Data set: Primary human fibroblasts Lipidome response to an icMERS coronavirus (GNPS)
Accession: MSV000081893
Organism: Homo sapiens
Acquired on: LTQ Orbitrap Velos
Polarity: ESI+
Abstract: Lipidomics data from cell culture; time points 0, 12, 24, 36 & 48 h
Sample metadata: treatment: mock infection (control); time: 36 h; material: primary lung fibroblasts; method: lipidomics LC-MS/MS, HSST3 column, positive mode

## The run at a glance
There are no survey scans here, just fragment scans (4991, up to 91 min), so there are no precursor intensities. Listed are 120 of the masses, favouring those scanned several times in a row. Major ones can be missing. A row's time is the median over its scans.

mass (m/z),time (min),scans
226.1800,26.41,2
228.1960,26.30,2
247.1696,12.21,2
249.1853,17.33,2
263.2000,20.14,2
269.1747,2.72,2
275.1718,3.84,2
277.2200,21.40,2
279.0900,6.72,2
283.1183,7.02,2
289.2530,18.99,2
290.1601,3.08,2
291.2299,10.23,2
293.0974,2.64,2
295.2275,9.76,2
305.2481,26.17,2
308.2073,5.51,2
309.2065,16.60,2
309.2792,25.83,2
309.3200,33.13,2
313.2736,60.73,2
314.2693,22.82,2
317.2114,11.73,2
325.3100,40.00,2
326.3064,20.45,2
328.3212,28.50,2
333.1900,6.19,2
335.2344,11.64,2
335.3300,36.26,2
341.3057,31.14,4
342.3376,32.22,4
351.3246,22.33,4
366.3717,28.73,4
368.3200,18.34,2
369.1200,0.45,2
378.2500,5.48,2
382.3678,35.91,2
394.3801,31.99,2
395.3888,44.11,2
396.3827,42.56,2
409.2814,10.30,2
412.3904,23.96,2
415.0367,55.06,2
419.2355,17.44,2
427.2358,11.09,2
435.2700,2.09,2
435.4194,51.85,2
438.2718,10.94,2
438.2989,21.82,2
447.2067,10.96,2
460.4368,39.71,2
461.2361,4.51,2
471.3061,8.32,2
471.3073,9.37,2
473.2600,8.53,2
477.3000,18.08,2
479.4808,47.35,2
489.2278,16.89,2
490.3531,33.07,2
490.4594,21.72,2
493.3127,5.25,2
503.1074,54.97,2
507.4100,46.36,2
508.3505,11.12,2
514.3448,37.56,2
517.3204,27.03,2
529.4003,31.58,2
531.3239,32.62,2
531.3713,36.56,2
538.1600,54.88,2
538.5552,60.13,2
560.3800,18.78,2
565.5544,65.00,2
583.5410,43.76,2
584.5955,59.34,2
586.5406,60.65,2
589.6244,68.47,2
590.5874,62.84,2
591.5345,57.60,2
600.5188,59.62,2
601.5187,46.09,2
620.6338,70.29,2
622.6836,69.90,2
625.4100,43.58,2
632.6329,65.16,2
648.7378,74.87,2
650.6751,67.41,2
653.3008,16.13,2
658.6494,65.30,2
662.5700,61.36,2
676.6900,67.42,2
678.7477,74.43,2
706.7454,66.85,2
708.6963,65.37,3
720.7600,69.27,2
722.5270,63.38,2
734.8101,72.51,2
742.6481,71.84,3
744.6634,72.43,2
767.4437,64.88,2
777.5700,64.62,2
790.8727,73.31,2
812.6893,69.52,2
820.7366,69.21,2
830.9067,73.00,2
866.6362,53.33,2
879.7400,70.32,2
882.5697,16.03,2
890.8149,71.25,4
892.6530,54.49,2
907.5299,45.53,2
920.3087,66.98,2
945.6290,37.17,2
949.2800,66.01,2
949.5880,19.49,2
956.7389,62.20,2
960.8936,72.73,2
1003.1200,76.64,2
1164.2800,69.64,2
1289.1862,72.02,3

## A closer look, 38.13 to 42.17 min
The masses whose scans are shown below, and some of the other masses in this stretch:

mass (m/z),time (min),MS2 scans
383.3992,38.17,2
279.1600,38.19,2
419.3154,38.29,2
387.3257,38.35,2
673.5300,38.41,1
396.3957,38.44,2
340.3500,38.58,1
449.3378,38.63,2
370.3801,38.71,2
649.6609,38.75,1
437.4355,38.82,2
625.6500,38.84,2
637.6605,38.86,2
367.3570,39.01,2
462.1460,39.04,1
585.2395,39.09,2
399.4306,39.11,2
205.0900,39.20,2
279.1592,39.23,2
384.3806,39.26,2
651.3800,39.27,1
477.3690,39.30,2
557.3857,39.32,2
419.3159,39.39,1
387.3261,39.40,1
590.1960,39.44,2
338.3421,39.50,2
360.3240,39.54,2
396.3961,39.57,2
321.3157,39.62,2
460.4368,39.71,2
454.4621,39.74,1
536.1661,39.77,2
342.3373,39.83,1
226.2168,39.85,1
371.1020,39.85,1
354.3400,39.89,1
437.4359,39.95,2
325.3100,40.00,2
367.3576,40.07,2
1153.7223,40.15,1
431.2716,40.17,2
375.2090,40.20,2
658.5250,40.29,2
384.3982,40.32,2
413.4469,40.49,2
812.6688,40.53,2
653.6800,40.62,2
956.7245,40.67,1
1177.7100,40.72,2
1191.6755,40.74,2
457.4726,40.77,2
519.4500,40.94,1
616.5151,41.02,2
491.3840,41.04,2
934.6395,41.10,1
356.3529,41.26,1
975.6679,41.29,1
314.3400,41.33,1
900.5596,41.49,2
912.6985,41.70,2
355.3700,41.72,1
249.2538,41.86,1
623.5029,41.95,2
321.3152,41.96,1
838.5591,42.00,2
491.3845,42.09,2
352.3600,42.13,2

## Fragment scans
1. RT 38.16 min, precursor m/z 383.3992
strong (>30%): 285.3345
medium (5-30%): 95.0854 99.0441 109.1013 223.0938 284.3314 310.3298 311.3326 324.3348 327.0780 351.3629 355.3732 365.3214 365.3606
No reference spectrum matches. Formula: undetermined. By mass alone: 109.1013 C8H13+, 95.0854 C7H11+.

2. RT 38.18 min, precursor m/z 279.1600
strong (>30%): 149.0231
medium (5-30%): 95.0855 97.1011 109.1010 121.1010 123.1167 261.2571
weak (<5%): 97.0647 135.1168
Ion C16H23O4+, likely [M+H]+ of C16H22O4; structure open.
Chance of each structure for C16H22O4 [M+H]+:
Dibutyl phthalate, CCCCOC(=O)c1ccccc1C(=O)OCCCC, p=0.15
Diisobutyl phthalate, CC(C)COC(=O)c1ccccc1C(=O)OCC(C)C, p=0.09
MEHP, CCCCC(CC)COC(=O)c1ccccc1C(=O)O, p=0.05
not listed, p=0.71
Assigned peaks:
149.0231 C8H5O3+
135.1168 C10H15+
123.1167 C9H15+
121.1010 C9H13+
109.1010 C8H13+
97.1011 C7H13+
97.0647 C6H9O+
95.0855 C7H11+

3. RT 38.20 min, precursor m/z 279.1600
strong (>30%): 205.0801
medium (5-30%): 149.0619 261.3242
Ion formula C16H23O4+; adduct and structure open. A better scan would help confirm this. Much of the strong signal is not assigned to this ion.

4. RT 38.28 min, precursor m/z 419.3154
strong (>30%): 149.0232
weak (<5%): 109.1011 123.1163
Ion C26H43O4+, likely [M+H]+ of C26H42O4; structure open. Likely class: Benzene and substituted derivatives.
Assigned peaks:
149.0232 C8H5O3+
123.1163 C9H15+
109.1011 C8H13+

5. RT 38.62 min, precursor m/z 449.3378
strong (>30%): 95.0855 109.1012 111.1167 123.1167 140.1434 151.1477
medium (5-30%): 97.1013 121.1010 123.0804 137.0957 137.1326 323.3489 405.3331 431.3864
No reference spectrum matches. Ranked ion formulas (unconfirmed): C26H45N2O4+ 0.49. By mass alone: 151.1477 C11H19+, 140.1434 C9H18N+, 137.1326 C10H17+, 123.1167 C9H15+, 121.1010 C9H13+, 111.1167 C8H15+, 109.1012 C8H13+, 97.1013 C7H13+, 95.0855 C7H11+.

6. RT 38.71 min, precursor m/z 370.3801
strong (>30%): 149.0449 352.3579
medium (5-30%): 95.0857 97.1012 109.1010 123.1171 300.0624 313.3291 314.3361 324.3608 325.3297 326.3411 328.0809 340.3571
Tentative composition C22H48N3O+. A better scan would help confirm this.

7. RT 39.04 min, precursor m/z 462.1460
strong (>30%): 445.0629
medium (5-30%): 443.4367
Tentative composition C22H30ClNNaO4S+. A better scan would help confirm this. Much of the strong signal is not assigned to this ion.

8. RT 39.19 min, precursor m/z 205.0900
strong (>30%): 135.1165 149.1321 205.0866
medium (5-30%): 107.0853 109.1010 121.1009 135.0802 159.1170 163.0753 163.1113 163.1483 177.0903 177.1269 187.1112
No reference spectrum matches. Formula: undetermined. By mass alone: 109.1010 C8H13+.

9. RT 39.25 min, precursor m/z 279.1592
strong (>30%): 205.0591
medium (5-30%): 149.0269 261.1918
Ion formula C16H23O4+; adduct and structure open. A better scan would help confirm this. Much of the strong signal is not assigned to this ion.

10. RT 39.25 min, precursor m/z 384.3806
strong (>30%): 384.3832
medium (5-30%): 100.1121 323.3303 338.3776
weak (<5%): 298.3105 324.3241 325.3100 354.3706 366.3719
Ion C24H50NO2+, likely [M+H]+ of C24H49NO2; structure open.
Assigned peaks:
384.3832 C24H50NO2+ precursor
366.3719 C24H48NO+ (loss of H2O)
354.3706 C23H48NO+ (loss of CH2O)
338.3776 C23H48N+ (loss of CH2O2)
325.3100 C21H41O2+ (loss of C3H9N)
324.3241 C21H42NO+ (loss of C3H8O)
323.3303 C22H43O+ (loss of C2H7NO)
298.3105 C19H40NO+ (loss of C5H10O)
100.1121 C6H14N+

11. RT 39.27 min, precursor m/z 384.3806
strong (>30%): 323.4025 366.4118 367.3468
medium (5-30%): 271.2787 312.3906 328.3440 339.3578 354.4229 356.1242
Tentative composition C24H50NO2+. A better scan would help confirm this.

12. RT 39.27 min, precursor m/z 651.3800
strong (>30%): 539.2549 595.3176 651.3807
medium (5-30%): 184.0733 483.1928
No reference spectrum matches. Ranked ion formulas (unconfirmed): C28H59O16+ 0.27. Precursor loses C4H8 to 595.3176.

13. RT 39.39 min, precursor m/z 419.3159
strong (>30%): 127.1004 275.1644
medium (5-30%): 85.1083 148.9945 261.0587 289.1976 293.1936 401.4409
Ion formula C26H43O4+; adduct and structure open.
Chance of each structure for C26H42O4 [M+H]+:
Diisononyl phthalate, CC(C)CCCCCCOC(=O)c1ccccc1C(=O)OCCCCCCC(C)C, p=0.13
CCCCC(C)C(C)(C)OC(=O)c1ccc(C(=O)O)cc1C(C)(C)C(C)CCCC, p=0.04
not listed, p=0.83
Assigned peaks:
275.1644 C17H23O3+

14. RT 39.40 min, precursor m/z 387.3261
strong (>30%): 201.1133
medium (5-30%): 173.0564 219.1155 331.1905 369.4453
Tentative composition C24H44NaO2+. Another ion of the same compound would help confirm this.

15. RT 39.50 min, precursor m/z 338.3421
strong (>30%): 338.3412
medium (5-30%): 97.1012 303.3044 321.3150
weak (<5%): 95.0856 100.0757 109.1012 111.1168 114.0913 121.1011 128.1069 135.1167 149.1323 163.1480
Ion C22H44NO+, likely [M+H]+ of C22H43NO; structure open.
Assigned peaks:
338.3412 C22H44NO+ precursor
321.3150 C22H41O+ (loss of NH3)
303.3044 C22H39+ (loss of H2O + NH3)
163.1480 C12H19+
149.1323 C11H17+
135.1167 C10H15+
128.1069 C7H14NO+
121.1011 C9H13+
114.0913 C6H12NO+
111.1168 C8H15+
109.1012 C8H13+
100.0757 C5H10NO+
97.1012 C7H13+
95.0856 C7H11+

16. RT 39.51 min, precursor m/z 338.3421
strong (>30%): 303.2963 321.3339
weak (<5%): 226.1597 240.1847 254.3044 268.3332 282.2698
Ion formula C22H44NO+; adduct and structure open. A better scan would help confirm this. Much of the strong signal is not assigned to this ion.

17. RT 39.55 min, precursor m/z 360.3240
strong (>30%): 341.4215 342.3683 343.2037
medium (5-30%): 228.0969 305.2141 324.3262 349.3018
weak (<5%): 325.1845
Tentative composition C24H42NO+. A better scan would help confirm this.

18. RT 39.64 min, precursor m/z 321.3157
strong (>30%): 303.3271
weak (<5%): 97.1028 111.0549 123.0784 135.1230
Ion formula C22H41O+; adduct and structure open. A better scan would help confirm this. Much of the strong signal is not assigned to this ion.

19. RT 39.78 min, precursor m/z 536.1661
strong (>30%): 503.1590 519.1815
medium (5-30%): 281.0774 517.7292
Likely siloxane background ion. A better scan would help confirm this.

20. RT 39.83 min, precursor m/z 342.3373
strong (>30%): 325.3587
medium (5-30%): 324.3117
Tentative composition C21H44NO2+. Much of the strong signal is not assigned to this ion.

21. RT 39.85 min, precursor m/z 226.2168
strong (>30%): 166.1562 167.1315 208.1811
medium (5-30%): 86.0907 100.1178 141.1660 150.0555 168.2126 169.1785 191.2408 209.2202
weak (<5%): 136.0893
Tentative composition C14H28NO+.

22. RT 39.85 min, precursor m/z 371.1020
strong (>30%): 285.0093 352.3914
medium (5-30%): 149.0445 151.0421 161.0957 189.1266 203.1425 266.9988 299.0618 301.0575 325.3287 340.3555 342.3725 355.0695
Likely siloxane background ion. A better scan would help confirm this.

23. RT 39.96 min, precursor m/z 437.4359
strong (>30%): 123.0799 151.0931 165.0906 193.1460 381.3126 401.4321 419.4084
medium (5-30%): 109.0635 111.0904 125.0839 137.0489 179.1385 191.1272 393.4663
Ion formula C29H57O2+; adduct and structure open. A better scan would help confirm this. Much of the strong signal is not assigned to this ion.

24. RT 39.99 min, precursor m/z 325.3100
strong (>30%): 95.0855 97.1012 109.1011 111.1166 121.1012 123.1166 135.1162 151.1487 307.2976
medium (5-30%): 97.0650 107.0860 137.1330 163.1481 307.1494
Ion C21H41O2+, likely [M+H]+ of C21H40O2; structure open.
Assigned peaks:
307.2976 C21H39O+ (loss of H2O)
163.1481 C12H19+
151.1487 C11H19+
137.1330 C10H17+
135.1162 C10H15+
123.1166 C9H15+
121.1012 C9H13+
111.1166 C8H15+
109.1011 C8H13+
107.0860 C8H11+
97.1012 C7H13+
97.0650 C6H9O+
95.0855 C7H11+

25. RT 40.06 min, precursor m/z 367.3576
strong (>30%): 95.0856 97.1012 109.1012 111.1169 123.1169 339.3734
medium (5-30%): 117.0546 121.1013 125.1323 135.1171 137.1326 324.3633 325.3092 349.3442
Ion C24H47O2+, likely [M+H]+ of C24H46O2; structure open. Likely class: Fatty Acyls.
Assigned peaks:
349.3442 C24H45O+ (loss of H2O)
325.3092 C21H41O2+ (loss of C3H6)
137.1326 C10H17+
135.1171 C10H15+
125.1323 C9H17+
123.1169 C9H15+
121.1013 C9H13+
111.1169 C8H15+
109.1012 C8H13+
97.1012 C7H13+
95.0856 C7H11+

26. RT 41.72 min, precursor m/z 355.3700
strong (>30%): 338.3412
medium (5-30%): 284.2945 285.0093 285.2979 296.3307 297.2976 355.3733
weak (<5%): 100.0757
Ion C22H47N2O+, likely [M+H]+ of C22H46N2O; structure open.
Assigned peaks:
338.3412 C22H44NO+ (loss of NH3)
296.3307 C20H42N+ (loss of C2H5NO)
284.2945 C18H38NO+ (loss of C4H9N)
100.0757 C5H10NO+

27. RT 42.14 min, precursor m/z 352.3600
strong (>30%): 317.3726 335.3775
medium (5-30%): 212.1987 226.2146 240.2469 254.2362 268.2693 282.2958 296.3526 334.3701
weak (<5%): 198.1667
Ion formula C23H46NO+; adduct and structure open. A better scan would help confirm this. Much of the strong signal is not assigned to this ion.

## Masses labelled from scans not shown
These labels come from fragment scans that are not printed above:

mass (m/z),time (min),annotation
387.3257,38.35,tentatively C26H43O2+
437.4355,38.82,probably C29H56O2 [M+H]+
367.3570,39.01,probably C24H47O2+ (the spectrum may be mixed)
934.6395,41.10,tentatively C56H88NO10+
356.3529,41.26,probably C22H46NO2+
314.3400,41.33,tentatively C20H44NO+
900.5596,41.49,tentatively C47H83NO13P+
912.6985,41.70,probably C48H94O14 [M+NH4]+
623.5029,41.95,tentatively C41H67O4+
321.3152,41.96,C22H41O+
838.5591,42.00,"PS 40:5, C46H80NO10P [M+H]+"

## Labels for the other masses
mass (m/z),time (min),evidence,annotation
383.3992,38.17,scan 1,unknown
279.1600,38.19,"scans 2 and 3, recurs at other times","probably C16H22O4 [M+H]+ (perhaps background, or a peak's tail)"
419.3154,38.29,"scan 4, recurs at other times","probably C26H42O4 [M+H]+ (perhaps background, or a peak's tail)"
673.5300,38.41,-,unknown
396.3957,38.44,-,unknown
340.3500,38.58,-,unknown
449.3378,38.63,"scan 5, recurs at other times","unknown (perhaps background, or a peak's tail)"
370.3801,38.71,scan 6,tentatively C22H48N3O+
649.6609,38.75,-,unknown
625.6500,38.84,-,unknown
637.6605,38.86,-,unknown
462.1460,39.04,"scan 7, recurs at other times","tentatively C22H30ClNNaO4S+ (the spectrum may be mixed) (perhaps background, or a peak's tail)"
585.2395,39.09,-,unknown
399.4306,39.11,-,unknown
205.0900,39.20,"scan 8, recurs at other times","unknown (perhaps background, or a peak's tail)"
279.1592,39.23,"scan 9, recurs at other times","probably C16H23O4+ (the spectrum may be mixed) (perhaps background, or a peak's tail)"
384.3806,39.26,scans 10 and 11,probably C24H49NO2 [M+H]+
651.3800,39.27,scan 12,unknown
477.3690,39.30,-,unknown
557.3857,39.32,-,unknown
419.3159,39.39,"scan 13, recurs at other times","C26H43O4+ (perhaps background, or a peak's tail)"
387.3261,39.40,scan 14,tentatively C24H44NaO2+
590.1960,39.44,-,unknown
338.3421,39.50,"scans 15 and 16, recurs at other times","probably C22H43NO [M+H]+ (perhaps background, or a peak's tail)"
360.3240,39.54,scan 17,tentatively C24H42NO+
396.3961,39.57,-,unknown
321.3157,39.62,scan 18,probably C22H41O+ (the spectrum may be mixed)
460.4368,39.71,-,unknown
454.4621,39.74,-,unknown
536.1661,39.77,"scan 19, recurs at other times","probably a siloxane background ion (perhaps background, or a peak's tail)"
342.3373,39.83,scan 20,tentatively C21H44NO2+ (the spectrum may be mixed)
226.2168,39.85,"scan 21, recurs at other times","tentatively C14H28NO+ (perhaps background, or a peak's tail)"
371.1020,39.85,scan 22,probably a siloxane background ion
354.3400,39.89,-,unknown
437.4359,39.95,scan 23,probably C29H57O2+ (the spectrum may be mixed)
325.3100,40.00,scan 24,probably C21H40O2 [M+H]+
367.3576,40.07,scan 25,probably C24H46O2 [M+H]+
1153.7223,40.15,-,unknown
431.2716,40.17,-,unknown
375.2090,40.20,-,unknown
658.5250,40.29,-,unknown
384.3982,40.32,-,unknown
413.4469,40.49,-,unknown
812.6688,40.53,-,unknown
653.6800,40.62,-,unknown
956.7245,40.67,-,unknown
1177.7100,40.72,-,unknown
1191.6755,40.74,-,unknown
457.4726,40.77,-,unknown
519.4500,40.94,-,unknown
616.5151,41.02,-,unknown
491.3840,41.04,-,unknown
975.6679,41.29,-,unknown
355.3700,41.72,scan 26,probably C22H46N2O [M+H]+
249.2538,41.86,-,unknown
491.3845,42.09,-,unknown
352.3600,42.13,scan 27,probably C23H46NO+ (the spectrum may be mixed)